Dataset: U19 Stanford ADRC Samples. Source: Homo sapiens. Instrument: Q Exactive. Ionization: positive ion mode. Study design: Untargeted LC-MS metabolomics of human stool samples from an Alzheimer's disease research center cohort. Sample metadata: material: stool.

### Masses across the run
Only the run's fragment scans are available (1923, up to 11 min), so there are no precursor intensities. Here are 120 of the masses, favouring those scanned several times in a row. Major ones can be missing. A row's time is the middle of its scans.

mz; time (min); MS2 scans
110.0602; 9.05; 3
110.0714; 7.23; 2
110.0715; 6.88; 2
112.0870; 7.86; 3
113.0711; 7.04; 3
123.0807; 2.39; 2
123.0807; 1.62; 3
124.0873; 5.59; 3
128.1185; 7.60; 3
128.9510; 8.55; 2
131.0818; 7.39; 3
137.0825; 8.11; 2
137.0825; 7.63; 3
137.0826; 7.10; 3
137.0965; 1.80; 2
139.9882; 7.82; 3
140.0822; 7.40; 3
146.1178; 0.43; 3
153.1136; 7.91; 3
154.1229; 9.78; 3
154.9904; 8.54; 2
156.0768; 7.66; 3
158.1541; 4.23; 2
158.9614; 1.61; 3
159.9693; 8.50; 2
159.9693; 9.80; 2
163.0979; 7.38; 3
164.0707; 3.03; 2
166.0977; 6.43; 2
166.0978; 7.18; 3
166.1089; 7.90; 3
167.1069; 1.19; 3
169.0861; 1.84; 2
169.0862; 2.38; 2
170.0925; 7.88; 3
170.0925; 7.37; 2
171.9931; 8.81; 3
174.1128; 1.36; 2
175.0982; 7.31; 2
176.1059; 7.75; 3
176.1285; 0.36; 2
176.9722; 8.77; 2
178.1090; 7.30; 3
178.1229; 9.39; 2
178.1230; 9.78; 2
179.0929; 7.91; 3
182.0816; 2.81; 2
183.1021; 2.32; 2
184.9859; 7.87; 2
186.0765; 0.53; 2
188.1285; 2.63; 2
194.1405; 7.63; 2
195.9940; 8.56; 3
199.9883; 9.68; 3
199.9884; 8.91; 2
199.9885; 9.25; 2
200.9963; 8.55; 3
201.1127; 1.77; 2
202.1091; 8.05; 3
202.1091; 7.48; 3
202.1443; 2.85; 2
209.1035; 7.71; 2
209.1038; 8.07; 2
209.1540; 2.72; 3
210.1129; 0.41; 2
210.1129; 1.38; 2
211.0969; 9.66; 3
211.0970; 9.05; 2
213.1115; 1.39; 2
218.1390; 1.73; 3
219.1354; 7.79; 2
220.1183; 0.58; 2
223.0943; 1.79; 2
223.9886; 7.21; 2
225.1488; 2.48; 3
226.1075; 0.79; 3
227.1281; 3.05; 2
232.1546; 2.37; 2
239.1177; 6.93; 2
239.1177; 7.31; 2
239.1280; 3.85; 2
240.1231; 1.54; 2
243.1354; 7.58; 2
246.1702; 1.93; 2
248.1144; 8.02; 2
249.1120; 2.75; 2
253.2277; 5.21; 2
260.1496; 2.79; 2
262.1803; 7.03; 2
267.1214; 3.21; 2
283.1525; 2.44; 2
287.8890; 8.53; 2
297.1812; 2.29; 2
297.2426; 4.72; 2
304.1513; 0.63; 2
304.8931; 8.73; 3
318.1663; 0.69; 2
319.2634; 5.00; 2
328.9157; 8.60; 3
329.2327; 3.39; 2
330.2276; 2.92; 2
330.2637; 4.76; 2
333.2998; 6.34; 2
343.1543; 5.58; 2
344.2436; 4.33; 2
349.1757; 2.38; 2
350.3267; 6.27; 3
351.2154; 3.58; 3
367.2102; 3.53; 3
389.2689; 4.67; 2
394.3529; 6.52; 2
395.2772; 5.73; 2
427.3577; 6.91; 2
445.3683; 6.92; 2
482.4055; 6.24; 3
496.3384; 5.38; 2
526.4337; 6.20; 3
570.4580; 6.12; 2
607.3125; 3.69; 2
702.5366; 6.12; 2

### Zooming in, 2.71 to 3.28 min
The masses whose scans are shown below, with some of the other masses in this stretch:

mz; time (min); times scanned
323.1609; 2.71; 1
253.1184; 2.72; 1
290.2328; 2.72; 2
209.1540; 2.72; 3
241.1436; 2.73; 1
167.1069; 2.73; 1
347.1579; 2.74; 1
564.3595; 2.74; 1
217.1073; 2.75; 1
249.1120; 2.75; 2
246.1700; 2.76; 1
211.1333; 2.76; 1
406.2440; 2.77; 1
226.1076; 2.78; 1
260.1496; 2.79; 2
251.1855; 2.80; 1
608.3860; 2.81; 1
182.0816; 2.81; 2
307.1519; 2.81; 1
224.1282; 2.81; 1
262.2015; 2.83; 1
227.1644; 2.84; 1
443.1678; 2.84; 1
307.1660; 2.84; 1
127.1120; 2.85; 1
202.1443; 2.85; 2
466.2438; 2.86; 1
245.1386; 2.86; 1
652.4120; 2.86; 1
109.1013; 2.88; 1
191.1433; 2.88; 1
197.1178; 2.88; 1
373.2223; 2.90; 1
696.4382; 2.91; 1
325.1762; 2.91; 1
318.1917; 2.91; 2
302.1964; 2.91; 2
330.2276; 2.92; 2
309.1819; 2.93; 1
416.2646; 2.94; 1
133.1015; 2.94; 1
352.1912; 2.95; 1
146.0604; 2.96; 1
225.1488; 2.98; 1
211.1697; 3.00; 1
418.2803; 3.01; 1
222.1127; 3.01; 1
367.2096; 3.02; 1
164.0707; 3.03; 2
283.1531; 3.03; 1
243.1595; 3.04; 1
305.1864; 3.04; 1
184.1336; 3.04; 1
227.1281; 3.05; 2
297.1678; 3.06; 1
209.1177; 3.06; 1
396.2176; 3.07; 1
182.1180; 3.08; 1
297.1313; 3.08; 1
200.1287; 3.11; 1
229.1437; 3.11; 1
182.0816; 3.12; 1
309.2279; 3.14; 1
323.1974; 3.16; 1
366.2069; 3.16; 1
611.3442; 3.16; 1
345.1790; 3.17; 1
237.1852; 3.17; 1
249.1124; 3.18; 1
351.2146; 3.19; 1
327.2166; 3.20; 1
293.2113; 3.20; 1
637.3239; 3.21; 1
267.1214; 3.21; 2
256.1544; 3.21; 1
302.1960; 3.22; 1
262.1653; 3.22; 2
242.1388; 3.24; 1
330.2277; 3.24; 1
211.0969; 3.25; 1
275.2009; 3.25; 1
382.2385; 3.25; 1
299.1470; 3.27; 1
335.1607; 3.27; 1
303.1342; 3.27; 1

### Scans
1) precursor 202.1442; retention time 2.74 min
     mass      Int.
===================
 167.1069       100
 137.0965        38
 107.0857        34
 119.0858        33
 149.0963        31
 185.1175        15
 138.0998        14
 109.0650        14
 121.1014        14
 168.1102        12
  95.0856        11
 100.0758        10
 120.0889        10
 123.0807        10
Likely formula C10H16O3 ([M+NH4]+, ion C10H20NO3+).
Annotated peaks: 95.0856 C7H11+ | 107.0857 C8H11+ | 109.0650 C7H9O+ | 119.0858 C9H11+ | 121.1014 C9H13+ | 123.0807 C8H11O+ | 137.0965 C9H13O+ | 149.0963 C10H13O+ | 167.1069 C10H15O2+ | 185.1175 C10H17O3+

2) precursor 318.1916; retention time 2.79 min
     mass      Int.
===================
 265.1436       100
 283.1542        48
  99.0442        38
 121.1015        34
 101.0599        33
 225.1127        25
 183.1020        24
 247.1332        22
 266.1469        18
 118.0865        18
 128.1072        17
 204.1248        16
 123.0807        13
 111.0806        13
Likely formula C15H24O6 ([M+NH4]+, ion C15H28NO6+).
Annotated peaks: 99.0442 C5H7O2+ | 101.0599 C5H9O2+ | 111.0806 C7H11O+ | 121.1015 C9H13+ | 123.0807 C8H11O+ | 183.1020 C10H15O3+ | 225.1127 C12H17O4+ | 247.1332 C15H19O3+ | 265.1436 C15H21O4+ | 283.1542 C15H23O5+

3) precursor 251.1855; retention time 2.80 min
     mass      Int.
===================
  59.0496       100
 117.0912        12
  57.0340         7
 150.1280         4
Likely formula C12H26O5 ([M+H]+, ion C12H27O5+). Likely class: Organooxygen compounds.
Annotated peaks: 57.0340 C3H5O+ | 59.0496 C3H7O+ | 117.0912 C6H13O2+
Candidates for C12H26O5 [M+H]+, with the chance of each: Tetrapropylene glycol, CC(O)COC(C)COC(C)COC(C)CO (48%) | CC(O)COCC(C)OC(C)COCC(C)O (5%) | 1-[2-[2-(2-hydroxypropoxy)propoxy]propoxy]propan-2-ol, CC(O)COCC(C)OCC(C)OCC(C)O (4%) | CC(O)COC(C)COCC(C)OCC(C)O (4%) | other (39%)

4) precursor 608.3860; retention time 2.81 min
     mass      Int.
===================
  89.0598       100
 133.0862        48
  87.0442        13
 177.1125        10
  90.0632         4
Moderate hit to HO-PEG13-OH, OCCOCCOCCOCCOCCOCCOCCOCCOCCOCCOCCOCCOCCO; C26H54O14 as [M+NH4]+. The formula is firmer than the structure.
Annotated peaks: 87.0442 C4H7O2+ | 89.0598 C4H9O2+ | 133.0862 C6H13O3+ | 177.1125 C8H17O4+

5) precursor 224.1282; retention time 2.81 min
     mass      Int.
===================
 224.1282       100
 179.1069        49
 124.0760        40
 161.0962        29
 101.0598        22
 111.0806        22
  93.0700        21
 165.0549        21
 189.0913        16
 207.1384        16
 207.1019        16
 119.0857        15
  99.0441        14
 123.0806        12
Ion formula C12H18NO3+; adduct and structure open.
Annotated peaks: 93.0700 C7H9+ | 99.0441 C5H7O2+ | 101.0598 C5H9O2+ | 111.0806 C7H11O+ | 119.0857 C9H11+ | 123.0806 C8H11O+ | 124.0760 C7H10NO+ | 161.0962 C11H13O+ | 165.0549 C9H9O3+ | 179.1069 C11H15O2+ | 189.0913 C12H13O2+ | 207.1019 C12H15O3+ | 224.1282 C12H18NO3+ (precursor)

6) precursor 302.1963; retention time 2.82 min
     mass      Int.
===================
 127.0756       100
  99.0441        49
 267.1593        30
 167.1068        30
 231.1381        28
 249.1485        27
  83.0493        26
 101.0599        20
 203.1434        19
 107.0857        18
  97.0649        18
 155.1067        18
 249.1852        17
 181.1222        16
Likely formula C15H24O5 ([M+NH4]+, ion C15H28NO5+).
Annotated peaks: 83.0493 C5H7O+ | 97.0649 C6H9O+ | 99.0441 C5H7O2+ | 101.0599 C5H9O2+ | 107.0857 C8H11+ | 127.0756 C7H11O2+ | 155.1067 C9H15O2+ | 167.1068 C10H15O2+ | 181.1222 C11H17O2+ | 203.1434 C14H19O+ | 231.1381 C15H19O2+ | 249.1485 C15H21O3+ | 267.1593 C15H23O4+

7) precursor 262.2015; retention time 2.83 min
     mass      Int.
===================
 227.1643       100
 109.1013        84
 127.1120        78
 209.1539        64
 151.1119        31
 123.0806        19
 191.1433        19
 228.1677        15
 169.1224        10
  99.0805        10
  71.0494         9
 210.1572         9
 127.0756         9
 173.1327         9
Likely formula C13H24O4 ([M+NH4]+, ion C13H28NO4+).
Annotated peaks: 71.0494 C4H7O+ | 99.0805 C6H11O+ | 109.1013 C8H13+ | 123.0806 C8H11O+ | 127.0756 C7H11O2+ | 127.1120 C8H15O+ | 151.1119 C10H15O+ | 169.1224 C10H17O2+ | 173.1327 C13H17+ | 191.1433 C13H19O+ | 209.1539 C13H21O2+ | 227.1643 C13H23O3+
Candidates for C13H24O4 [M+NH4]+, with the chance of each: CC(=O)CCC(O)C1(C)CCC(C(C)(C)O)O1 (11%) | other (89%)

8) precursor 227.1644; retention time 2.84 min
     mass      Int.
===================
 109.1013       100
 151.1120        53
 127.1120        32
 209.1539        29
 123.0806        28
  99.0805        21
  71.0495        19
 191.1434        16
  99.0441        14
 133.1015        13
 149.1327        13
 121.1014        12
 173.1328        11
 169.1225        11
Elutes with scan 7, and together they fit one molecule, C13H24O4, as [M+NH4]+ there and [M+H-H2O]+ here. The ion is then C13H23O3+.
Annotated peaks: 71.0495 C4H7O+ | 99.0441 C5H7O2+ | 109.1013 C8H13+ | 121.1014 C9H13+ | 123.0806 C8H11O+ | 127.1120 C8H15O+ | 133.1015 C10H13+ | 149.1327 C11H17+ | 151.1120 C10H15O+ | 169.1225 C10H17O2+ | 173.1328 C13H17+ | 191.1434 C13H19O+ | 209.1539 C13H21O2+

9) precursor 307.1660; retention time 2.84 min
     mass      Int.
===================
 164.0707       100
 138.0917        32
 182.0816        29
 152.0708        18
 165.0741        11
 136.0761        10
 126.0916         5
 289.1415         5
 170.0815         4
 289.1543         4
Ion formula C16H23N2O4+; adduct and structure open.
Annotated peaks: 126.0916 C7H12NO+ | 136.0761 C8H10NO+ | 138.0917 C8H12NO+ | 152.0708 C8H10NO2+ | 164.0707 C9H10NO2+ | 170.0815 C8H12NO3+ | 182.0816 C9H12NO3+ | 289.1543 C16H21N2O3+

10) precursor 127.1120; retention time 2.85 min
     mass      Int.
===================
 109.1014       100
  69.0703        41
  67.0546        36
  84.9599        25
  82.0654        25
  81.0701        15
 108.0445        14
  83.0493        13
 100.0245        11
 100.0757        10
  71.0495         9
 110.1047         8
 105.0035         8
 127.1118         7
Ion formula C8H15O+; adduct and structure open.
Annotated peaks: 67.0546 C5H7+ | 69.0703 C5H9+ | 71.0495 C4H7O+ | 81.0701 C6H9+ | 83.0493 C5H7O+ | 109.1014 C8H13+ | 127.1118 C8H15O+ (precursor)
Candidates for C8H14O [M+H]+, with the chance of each: sulcatone, CC(=O)CCC=C(C)C (17%) | 5-Octen-2-one, CCC=CCCC(C)=O (5%) | 5-Methyl-5-hepten-2-one, CC=C(C)CCC(C)=O (5%) | other (73%)

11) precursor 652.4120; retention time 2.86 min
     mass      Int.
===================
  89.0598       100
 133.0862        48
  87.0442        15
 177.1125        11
Tentative: HO-PEG14-OH (C28H58O15, [M+NH4]+), C(COCCOCCOCCOCCOCCOCCOCCO)OCCOCCOCCOCCOCCOCCO, or a close isomer.
Annotated peaks: 87.0442 C4H7O2+ | 89.0598 C4H9O2+ | 133.0862 C6H13O3+ | 177.1125 C8H17O4+

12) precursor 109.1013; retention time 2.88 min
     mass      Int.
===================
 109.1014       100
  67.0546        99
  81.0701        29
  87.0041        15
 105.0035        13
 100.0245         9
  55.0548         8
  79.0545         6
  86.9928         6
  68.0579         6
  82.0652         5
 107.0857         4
Ion formula C8H13+; adduct and structure open.
Annotated peaks: 55.0548 C4H7+ | 67.0546 C5H7+ | 79.0545 C6H7+ | 81.0701 C6H9+ | 109.1014 C8H13+ (precursor)

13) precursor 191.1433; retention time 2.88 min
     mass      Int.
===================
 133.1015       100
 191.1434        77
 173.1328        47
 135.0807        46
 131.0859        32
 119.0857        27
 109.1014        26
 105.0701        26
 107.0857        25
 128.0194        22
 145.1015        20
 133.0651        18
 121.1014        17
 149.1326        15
Ion formula C13H19O+; adduct and structure open.
Annotated peaks: 105.0701 C8H9+ | 107.0857 C8H11+ | 109.1014 C8H13+ | 119.0857 C9H11+ | 121.1014 C9H13+ | 131.0859 C10H11+ | 133.0651 C9H9O+ | 133.1015 C10H13+ | 135.0807 C9H11O+ | 145.1015 C11H13+ | 149.1326 C11H17+ | 173.1328 C13H17+ | 191.1434 C13H19O+ (precursor)

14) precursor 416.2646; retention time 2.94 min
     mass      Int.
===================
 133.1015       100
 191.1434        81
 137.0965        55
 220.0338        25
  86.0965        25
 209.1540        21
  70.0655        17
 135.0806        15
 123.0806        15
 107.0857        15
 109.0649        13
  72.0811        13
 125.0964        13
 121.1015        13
Ion formula C21H38NO7+; adduct and structure open.
Annotated peaks: 107.0857 C8H11+ | 109.0649 C7H9O+ | 121.1015 C9H13+ | 123.0806 C8H11O+ | 125.0964 C8H13O+ | 133.1015 C10H13+ | 135.0806 C9H11O+ | 137.0965 C9H13O+ | 191.1434 C13H19O+ | 209.1540 C13H21O2+

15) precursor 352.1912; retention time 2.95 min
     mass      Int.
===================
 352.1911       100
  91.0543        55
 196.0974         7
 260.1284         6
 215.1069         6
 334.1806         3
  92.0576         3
Ion formula C22H26NO3+; adduct and structure open.
Annotated peaks: 91.0543 C7H7+ | 196.0974 C10H14NO3+ | 215.1069 C14H15O2+ | 260.1284 C15H18NO3+ | 334.1806 C22H24NO2+ | 352.1911 C22H26NO3+ (precursor)

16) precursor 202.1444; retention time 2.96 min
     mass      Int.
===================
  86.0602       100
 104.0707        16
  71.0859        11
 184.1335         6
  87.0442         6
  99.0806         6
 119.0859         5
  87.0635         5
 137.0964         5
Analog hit: GABA-C12:0 | CCCCCCCCCCCC(=O)NCCCC(=O)O | [M+H]+ | delta -84.0939 | -C6H12. (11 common, 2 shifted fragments) Ion C10H20NO3+, neutral C10H19NO3. Reads as C6H12 fewer (shorter chain). The formula is firmer than the structure.
Annotated peaks: 71.0859 C5H11+ | 86.0602 C4H8NO+ | 87.0442 C4H7O2+ | 99.0806 C6H11O+ | 104.0707 C4H10NO2+

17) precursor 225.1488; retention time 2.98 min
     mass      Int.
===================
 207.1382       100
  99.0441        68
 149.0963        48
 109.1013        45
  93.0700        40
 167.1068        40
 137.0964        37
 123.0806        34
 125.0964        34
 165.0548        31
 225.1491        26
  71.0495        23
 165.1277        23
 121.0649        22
Ion formula C13H21O3+; adduct and structure open.
Annotated peaks: 71.0495 C4H7O+ | 93.0700 C7H9+ | 99.0441 C5H7O2+ | 109.1013 C8H13+ | 121.0649 C8H9O+ | 123.0806 C8H11O+ | 125.0964 C8H13O+ | 137.0964 C9H13O+ | 149.0963 C10H13O+ | 165.1277 C11H17O+ | 167.1068 C10H15O2+ | 207.1382 C13H19O2+ | 225.1491 C13H21O3+ (precursor)

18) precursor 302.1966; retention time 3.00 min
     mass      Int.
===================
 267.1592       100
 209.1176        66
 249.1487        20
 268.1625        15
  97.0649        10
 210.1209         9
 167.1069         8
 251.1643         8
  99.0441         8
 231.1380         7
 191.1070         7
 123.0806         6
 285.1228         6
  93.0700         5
Likely formula C15H24O5 ([M+NH4]+, ion C15H28NO5+).
Annotated peaks: 93.0700 C7H9+ | 97.0649 C6H9O+ | 99.0441 C5H7O2+ | 123.0806 C8H11O+ | 167.1069 C10H15O2+ | 191.1070 C12H15O2+ | 209.1176 C12H17O3+ | 231.1380 C15H19O2+ | 249.1487 C15H21O3+ | 267.1592 C15H23O4+

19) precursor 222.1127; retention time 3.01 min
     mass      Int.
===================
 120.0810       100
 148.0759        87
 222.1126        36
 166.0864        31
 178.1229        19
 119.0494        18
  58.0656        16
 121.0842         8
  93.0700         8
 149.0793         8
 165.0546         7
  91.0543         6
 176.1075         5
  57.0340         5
Likely formula C12H15NO3 ([M+H]+, ion C12H16NO3+).
Annotated peaks: 57.0340 C3H5O+ | 58.0656 C3H8N+ | 91.0543 C7H7+ | 93.0700 C7H9+ | 119.0494 C8H7O+ | 120.0810 C8H10N+ | 148.0759 C9H10NO+ | 165.0546 C9H9O3+ | 166.0864 C9H12NO2+ | 176.1075 C11H14NO+ | 178.1229 C11H16NO+ | 222.1126 C12H16NO3+ (precursor)

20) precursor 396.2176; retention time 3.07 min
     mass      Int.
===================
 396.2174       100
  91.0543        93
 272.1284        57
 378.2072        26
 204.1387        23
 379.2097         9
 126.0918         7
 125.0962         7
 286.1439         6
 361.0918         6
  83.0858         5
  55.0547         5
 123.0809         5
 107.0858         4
Ion formula C24H30NO4+; adduct and structure open.
Annotated peaks: 55.0547 C4H7+ | 83.0858 C6H11+ | 91.0543 C7H7+ | 107.0858 C8H11+ | 123.0809 C8H11O+ | 125.0962 C8H13O+ | 126.0918 C7H12NO+ | 204.1387 C13H18NO+ | 272.1284 C16H18NO3+ | 286.1439 C17H20NO3+ | 378.2072 C24H28NO3+ | 396.2174 C24H30NO4+ (precursor)

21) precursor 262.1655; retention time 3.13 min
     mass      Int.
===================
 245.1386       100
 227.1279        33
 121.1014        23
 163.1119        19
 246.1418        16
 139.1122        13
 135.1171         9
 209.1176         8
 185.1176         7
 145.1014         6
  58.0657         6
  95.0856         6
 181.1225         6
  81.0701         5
Ion formula C12H24NO5+; adduct and structure open.
Annotated peaks: 81.0701 C6H9+ | 95.0856 C7H11+ | 121.1014 C9H13+ | 135.1171 C10H15+ | 139.1122 C9H15O+ | 145.1014 C11H13+ | 163.1119 C11H15O+ | 181.1225 C11H17O2+ | 185.1176 C10H17O3+ | 209.1176 C12H17O3+ | 227.1279 C12H19O4+ | 245.1386 C12H21O5+

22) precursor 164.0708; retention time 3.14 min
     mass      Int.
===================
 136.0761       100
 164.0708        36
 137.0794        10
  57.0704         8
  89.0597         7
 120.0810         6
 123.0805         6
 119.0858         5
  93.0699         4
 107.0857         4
Ion formula C9H10NO2+; adduct and structure open.
Annotated peaks: 93.0699 C7H9+ | 120.0810 C8H10N+ | 136.0761 C8H10NO+ | 164.0708 C9H10NO2+ (precursor)

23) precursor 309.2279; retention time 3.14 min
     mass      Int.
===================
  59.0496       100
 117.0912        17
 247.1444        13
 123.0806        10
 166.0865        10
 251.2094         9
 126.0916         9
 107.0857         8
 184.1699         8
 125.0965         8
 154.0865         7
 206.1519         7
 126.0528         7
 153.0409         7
Likely formula C15H32O6 ([M+H]+, ion C15H33O6+).
Annotated peaks: 59.0496 C3H7O+ | 107.0857 C8H11+ | 117.0912 C6H13O2+ | 123.0806 C8H11O+ | 125.0965 C8H13O+

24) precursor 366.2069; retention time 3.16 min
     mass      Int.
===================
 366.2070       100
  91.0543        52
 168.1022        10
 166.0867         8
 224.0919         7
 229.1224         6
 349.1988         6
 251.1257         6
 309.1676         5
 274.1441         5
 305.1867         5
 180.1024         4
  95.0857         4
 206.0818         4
Tentative composition C23H28NO3+.
Annotated peaks: 91.0543 C7H7+ | 95.0857 C7H11+ | 166.0867 C9H12NO2+ | 168.1022 C9H14NO2+ | 180.1024 C10H14NO2+ | 206.0818 C11H12NO3+ | 229.1224 C15H17O2+ | 274.1441 C16H20NO3+ | 366.2070 C23H28NO3+ (precursor)
Candidates for C23H27NO3 [M+H]+, with the chance of each: 5-O-desmethyldonepezil, COc1cc2c(cc1O)CC(CC1CCN(Cc3ccccc3)CC1)C2=O (6%) | 6-O-Desmethyldonepezil, COc1cc2c(cc1O)C(=O)C(CC1CCN(Cc3ccccc3)CC1)C2 (4%) | other (90%)

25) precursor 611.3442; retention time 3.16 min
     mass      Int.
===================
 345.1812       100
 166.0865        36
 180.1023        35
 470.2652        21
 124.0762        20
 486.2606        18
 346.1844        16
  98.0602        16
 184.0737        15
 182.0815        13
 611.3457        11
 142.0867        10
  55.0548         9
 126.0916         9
Likely formula C33H46N4O7 ([M+H]+, ion C33H47N4O7+).
Annotated peaks: 55.0548 C4H7+ | 98.0602 C5H8NO+ | 124.0762 C7H10NO+ | 126.0916 C7H12NO+ | 142.0867 C7H12NO2+ | 166.0865 C9H12NO2+ | 180.1023 C10H14NO2+ | 182.0815 C9H12NO3+ | 345.1812 C19H25N2O4+ | 470.2652 C26H36N3O5+ | 486.2606 C26H36N3O6+ | 611.3457 C33H47N4O7+ (precursor)
Candidates for C33H46N4O7 [M+H]+, with the chance of each: CCC1C(C=C2NC(Cc3[nH]c(CC4NC(=O)C(C(C)O)=C4C)c(C)c3CCC(=O)O)=C(CCC(=O)O)C2C)NC(=O)C1C (9%) | CCC1C(CC2=NC(Cc3[nH]c(CC4NC(=O)C(CCO)=C4C)c(C)c3CCC(=O)O)C(CCC(=O)O)=C2C)NC(=O)C1C (in silico) (7%) | CCC1=C(C)C(Cc2[nH]c(Cc3[nH]c(CC4NC(=O)C(C)C4CCO)c(C)c3CCC(=O)O)c(CCC(=O)O)c2C)NC1=O (in silico) (4%) | other (80%)

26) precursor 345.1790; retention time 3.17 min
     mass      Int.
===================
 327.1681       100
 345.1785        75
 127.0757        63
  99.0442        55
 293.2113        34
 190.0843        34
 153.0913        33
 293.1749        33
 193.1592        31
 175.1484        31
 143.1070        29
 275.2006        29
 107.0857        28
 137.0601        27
Tentative composition C17H26N2NaO4+. This ion alone may not settle the call.
Annotated peaks: 99.0442 C5H7O2+ | 107.0857 C8H11+ | 127.0757 C7H11O2+ | 137.0601 C8H9O2+ | 143.1070 C8H15O2+ | 153.0913 C9H13O2+ | 175.1484 C13H19+ | 190.0843 C9H13NNaO2+ | 193.1592 C13H21O+ | 293.1749 C17H25O4+ | 327.1681 C17H24N2NaO3+ | 345.1785 C17H26N2NaO4+ (precursor)

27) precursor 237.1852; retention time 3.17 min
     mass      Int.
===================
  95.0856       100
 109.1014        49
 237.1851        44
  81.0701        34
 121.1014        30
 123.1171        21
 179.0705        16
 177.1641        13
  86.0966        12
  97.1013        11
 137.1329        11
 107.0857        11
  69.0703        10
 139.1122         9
Neutral losses: C2H4O2 to 177.1641. By mass alone: 139.1122 C9H15O+, 137.1329 C10H17+, 123.1171 C9H15+, 121.1014 C9H13+, 109.1014 C8H13+, 107.0857 C8H11+, 97.1013 C7H13+, 95.0856 C7H11+, 86.0966 C5H12N+, 81.0701 C6H9+, 69.0703 C5H9+. No formula scored well. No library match.

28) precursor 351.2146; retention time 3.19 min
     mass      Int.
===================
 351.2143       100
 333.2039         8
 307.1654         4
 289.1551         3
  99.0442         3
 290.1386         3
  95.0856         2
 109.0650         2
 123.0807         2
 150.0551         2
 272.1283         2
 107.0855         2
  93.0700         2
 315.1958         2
Neutral losses: H2O to 333.2039. By mass alone: 123.0807 C8H11O+, 109.0650 C7H9O+, 107.0855 C8H11+, 99.0442 C5H7O2+, 95.0856 C7H11+, 93.0700 C7H9+. No formula scored well. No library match.

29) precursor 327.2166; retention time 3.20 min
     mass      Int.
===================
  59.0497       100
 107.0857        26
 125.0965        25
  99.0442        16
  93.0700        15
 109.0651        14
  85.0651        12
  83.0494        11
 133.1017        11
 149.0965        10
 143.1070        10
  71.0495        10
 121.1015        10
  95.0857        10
Likely formula C18H30O5 ([M+H]+, ion C18H31O5+).
Annotated peaks: 59.0497 C3H7O+ | 71.0495 C4H7O+ | 83.0494 C5H7O+ | 85.0651 C5H9O+ | 93.0700 C7H9+ | 95.0857 C7H11+ | 99.0442 C5H7O2+ | 107.0857 C8H11+ | 109.0651 C7H9O+ | 121.1015 C9H13+ | 125.0965 C8H13O+ | 133.1017 C10H13+ | 143.1070 C8H15O2+ | 149.0965 C10H13O+

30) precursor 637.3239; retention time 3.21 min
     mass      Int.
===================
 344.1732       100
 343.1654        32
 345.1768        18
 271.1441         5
Likely formula C17H22N2O4 ([2M+H]+, ion C34H45N4O8+). This ion alone may not settle the call.
Annotated peaks: 271.1441 C16H19N2O2+ | 343.1654 C19H23N2O4+ | 344.1732 C19H24N2O4+•

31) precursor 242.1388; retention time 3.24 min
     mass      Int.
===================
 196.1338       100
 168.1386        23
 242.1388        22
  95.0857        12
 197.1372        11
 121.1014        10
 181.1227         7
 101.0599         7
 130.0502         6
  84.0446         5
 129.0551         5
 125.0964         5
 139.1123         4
Likely formula C12H19NO4 ([M+H]+, ion C12H20NO4+).
Annotated peaks: 84.0446 C4H6NO+ | 95.0857 C7H11+ | 101.0599 C5H9O2+ | 121.1014 C9H13+ | 125.0964 C8H13O+ | 129.0551 C6H9O3+ | 130.0502 C5H8NO3+ | 139.1123 C9H15O+ | 168.1386 C10H18NO+ | 181.1227 C11H17O2+ | 196.1338 C11H18NO2+ | 242.1388 C12H20NO4+ (precursor)
Candidates for C12H19NO4 [M+H]+, with the chance of each: CCC(C)(C)C(=O)C(=O)N1CCCC1C(=O)O (7%) | CCCCCCC(=O)N1C(=O)CCC1C(=O)O (in silico) (4%) | other (89%)

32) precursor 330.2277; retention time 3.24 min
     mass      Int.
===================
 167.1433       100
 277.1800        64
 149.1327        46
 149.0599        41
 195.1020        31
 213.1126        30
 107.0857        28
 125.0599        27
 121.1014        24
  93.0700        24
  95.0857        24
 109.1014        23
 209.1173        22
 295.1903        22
Likely formula C17H28O5 ([M+NH4]+, ion C17H32NO5+).
Annotated peaks: 93.0700 C7H9+ | 95.0857 C7H11+ | 107.0857 C8H11+ | 109.1014 C8H13+ | 121.1014 C9H13+ | 125.0599 C7H9O2+ | 149.0599 C9H9O2+ | 149.1327 C11H17+ | 167.1433 C11H19O+ | 213.1126 C11H17O4+ | 277.1800 C17H25O3+ | 295.1903 C17H27O4+

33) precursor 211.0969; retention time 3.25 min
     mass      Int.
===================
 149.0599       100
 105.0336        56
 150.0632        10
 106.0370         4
[M+H]+ of C11H14O4; a weak lead is 2-(2-Hydroxyethoxy)ethyl benzoate, O=C(OCCOCCO)c1ccccc1 or something close to it.
Annotated peaks: 105.0336 C7H5O+ | 149.0599 C9H9O2+
Candidates for C11H14O4 [M+H]+, with the chance of each: 2-(2-Hydroxyethoxy)ethyl benzoate, O=C(OCCOCCO)c1ccccc1 (44%) | other (56%)

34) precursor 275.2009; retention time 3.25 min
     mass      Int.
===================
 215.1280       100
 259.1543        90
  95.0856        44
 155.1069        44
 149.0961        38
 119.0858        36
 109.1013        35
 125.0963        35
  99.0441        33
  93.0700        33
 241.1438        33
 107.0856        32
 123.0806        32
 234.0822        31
Tentative composition C18H27O2+.
Annotated peaks: 93.0700 C7H9+ | 95.0856 C7H11+ | 99.0441 C5H7O2+ | 107.0856 C8H11+ | 109.1013 C8H13+ | 119.0858 C9H11+ | 123.0806 C8H11O+ | 125.0963 C8H13O+ | 149.0961 C10H13O+ | 155.1069 C9H15O2+

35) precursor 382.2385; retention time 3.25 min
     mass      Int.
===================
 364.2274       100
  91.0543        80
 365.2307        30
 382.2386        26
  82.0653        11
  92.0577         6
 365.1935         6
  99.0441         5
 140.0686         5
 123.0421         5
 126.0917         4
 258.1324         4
Likely formula C24H31NO3 ([M+H]+, ion C24H32NO3+).
Annotated peaks: 82.0653 C5H8N+ | 91.0543 C7H7+ | 99.0441 C5H7O2+ | 126.0917 C7H12NO+ | 364.2274 C24H30NO2+ | 382.2386 C24H32NO3+ (precursor)
Candidates for C24H31NO3 [M+H]+, with the chance of each: COc1cc2c(cc1OC)C(O)C(CC1CCN(Cc3ccccc3)CC1)C2 (40%) | other (60%)

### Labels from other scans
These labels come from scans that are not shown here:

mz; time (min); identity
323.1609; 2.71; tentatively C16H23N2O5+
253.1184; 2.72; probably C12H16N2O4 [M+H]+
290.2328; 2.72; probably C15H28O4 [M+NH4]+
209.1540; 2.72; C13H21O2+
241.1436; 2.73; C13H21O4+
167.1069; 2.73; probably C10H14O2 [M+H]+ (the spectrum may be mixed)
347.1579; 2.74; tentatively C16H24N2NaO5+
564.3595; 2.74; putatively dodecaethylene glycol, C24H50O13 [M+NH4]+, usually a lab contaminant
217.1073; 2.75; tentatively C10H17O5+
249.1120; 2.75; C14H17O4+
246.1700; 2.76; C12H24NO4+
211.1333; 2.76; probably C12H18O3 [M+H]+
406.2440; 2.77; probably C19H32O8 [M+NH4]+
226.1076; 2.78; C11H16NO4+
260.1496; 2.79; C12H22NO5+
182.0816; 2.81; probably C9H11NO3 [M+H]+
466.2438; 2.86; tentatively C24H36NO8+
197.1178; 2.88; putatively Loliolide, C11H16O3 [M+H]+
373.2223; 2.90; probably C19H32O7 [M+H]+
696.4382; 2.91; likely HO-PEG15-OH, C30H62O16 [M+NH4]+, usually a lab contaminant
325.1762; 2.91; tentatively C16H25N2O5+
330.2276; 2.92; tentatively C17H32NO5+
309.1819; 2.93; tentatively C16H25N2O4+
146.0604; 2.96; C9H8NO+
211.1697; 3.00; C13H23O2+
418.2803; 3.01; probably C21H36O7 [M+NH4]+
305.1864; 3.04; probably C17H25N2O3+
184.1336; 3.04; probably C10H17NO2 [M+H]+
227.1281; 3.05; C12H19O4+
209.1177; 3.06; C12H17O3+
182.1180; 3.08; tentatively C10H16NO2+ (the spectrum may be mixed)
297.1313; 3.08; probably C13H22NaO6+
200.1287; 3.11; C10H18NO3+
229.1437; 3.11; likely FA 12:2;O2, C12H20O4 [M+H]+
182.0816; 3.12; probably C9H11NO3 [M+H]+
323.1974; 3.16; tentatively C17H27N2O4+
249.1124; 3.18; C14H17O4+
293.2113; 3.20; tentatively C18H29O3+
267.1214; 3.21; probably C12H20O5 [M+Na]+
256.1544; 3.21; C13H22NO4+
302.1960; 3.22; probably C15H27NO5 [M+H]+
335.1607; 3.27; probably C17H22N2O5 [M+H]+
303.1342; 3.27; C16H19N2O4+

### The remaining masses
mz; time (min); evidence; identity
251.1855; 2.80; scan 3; probably C12H26O5 [M+H]+
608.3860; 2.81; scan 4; tentatively HO-PEG13-OH or an isomer, C26H54O14 [M+NH4]+, usually a lab contaminant
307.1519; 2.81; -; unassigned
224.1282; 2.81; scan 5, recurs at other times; C12H18NO3+ (perhaps background, or a peak's tail)
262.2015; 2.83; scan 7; probably C13H24O4 [M+NH4]+
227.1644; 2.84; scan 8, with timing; probably [M+H-H2O]+ of the molecule that gives 262.2015 (C13H24O4)
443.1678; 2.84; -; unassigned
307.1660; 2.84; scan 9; C16H23N2O4+
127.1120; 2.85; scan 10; C8H15O+
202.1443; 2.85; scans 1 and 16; probably C10H16O3 [M+NH4]+
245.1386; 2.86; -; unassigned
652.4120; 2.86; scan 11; tentatively HO-PEG14-OH or an isomer, C28H58O15 [M+NH4]+, usually a lab contaminant
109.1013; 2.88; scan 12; C8H13+
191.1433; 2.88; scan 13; C13H19O+
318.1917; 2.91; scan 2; probably C15H24O6 [M+NH4]+
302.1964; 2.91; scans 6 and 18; probably C15H24O5 [M+NH4]+
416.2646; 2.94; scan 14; C21H38NO7+
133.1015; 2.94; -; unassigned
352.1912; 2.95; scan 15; C22H26NO3+
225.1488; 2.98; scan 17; C13H21O3+
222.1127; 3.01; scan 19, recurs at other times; probably C12H15NO3 [M+H]+ (perhaps background, or a peak's tail)
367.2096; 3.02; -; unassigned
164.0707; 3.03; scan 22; C9H10NO2+
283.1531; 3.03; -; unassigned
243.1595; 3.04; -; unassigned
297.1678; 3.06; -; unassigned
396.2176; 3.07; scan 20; C24H30NO4+
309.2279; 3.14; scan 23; probably C15H32O6 [M+H]+
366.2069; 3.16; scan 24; tentatively C23H28NO3+
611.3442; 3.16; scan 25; probably C33H46N4O7 [M+H]+
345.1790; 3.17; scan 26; tentatively C17H26N2NaO4+
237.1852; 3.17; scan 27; unassigned
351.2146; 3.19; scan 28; unassigned
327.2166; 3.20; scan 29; probably C18H30O5 [M+H]+
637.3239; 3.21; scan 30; probably C17H22N2O4 [2M+H]+
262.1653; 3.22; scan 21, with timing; probably [M+NH4]+ of the molecule that gives 267.1214 (C12H20O5)
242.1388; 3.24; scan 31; probably C12H19NO4 [M+H]+
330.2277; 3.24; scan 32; probably C17H28O5 [M+NH4]+
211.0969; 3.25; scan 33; tentatively 2-(2-Hydroxyethoxy)ethyl benzoate or an isomer, C11H14O4 [M+H]+, usually a lab contaminant
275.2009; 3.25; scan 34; tentatively C18H27O2+
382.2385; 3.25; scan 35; probably C24H31NO3 [M+H]+
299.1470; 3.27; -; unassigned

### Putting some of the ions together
- At 2.83 min, 2 masses probably come from one molecule, C13H24O4: 262.2015 [M+NH4]+ and 227.1644 [M+H-H2O]+.
- At 3.21 min, 2 masses probably come from one molecule, C12H20O5: 267.1214 [M+Na]+ and 262.1653 [M+NH4]+.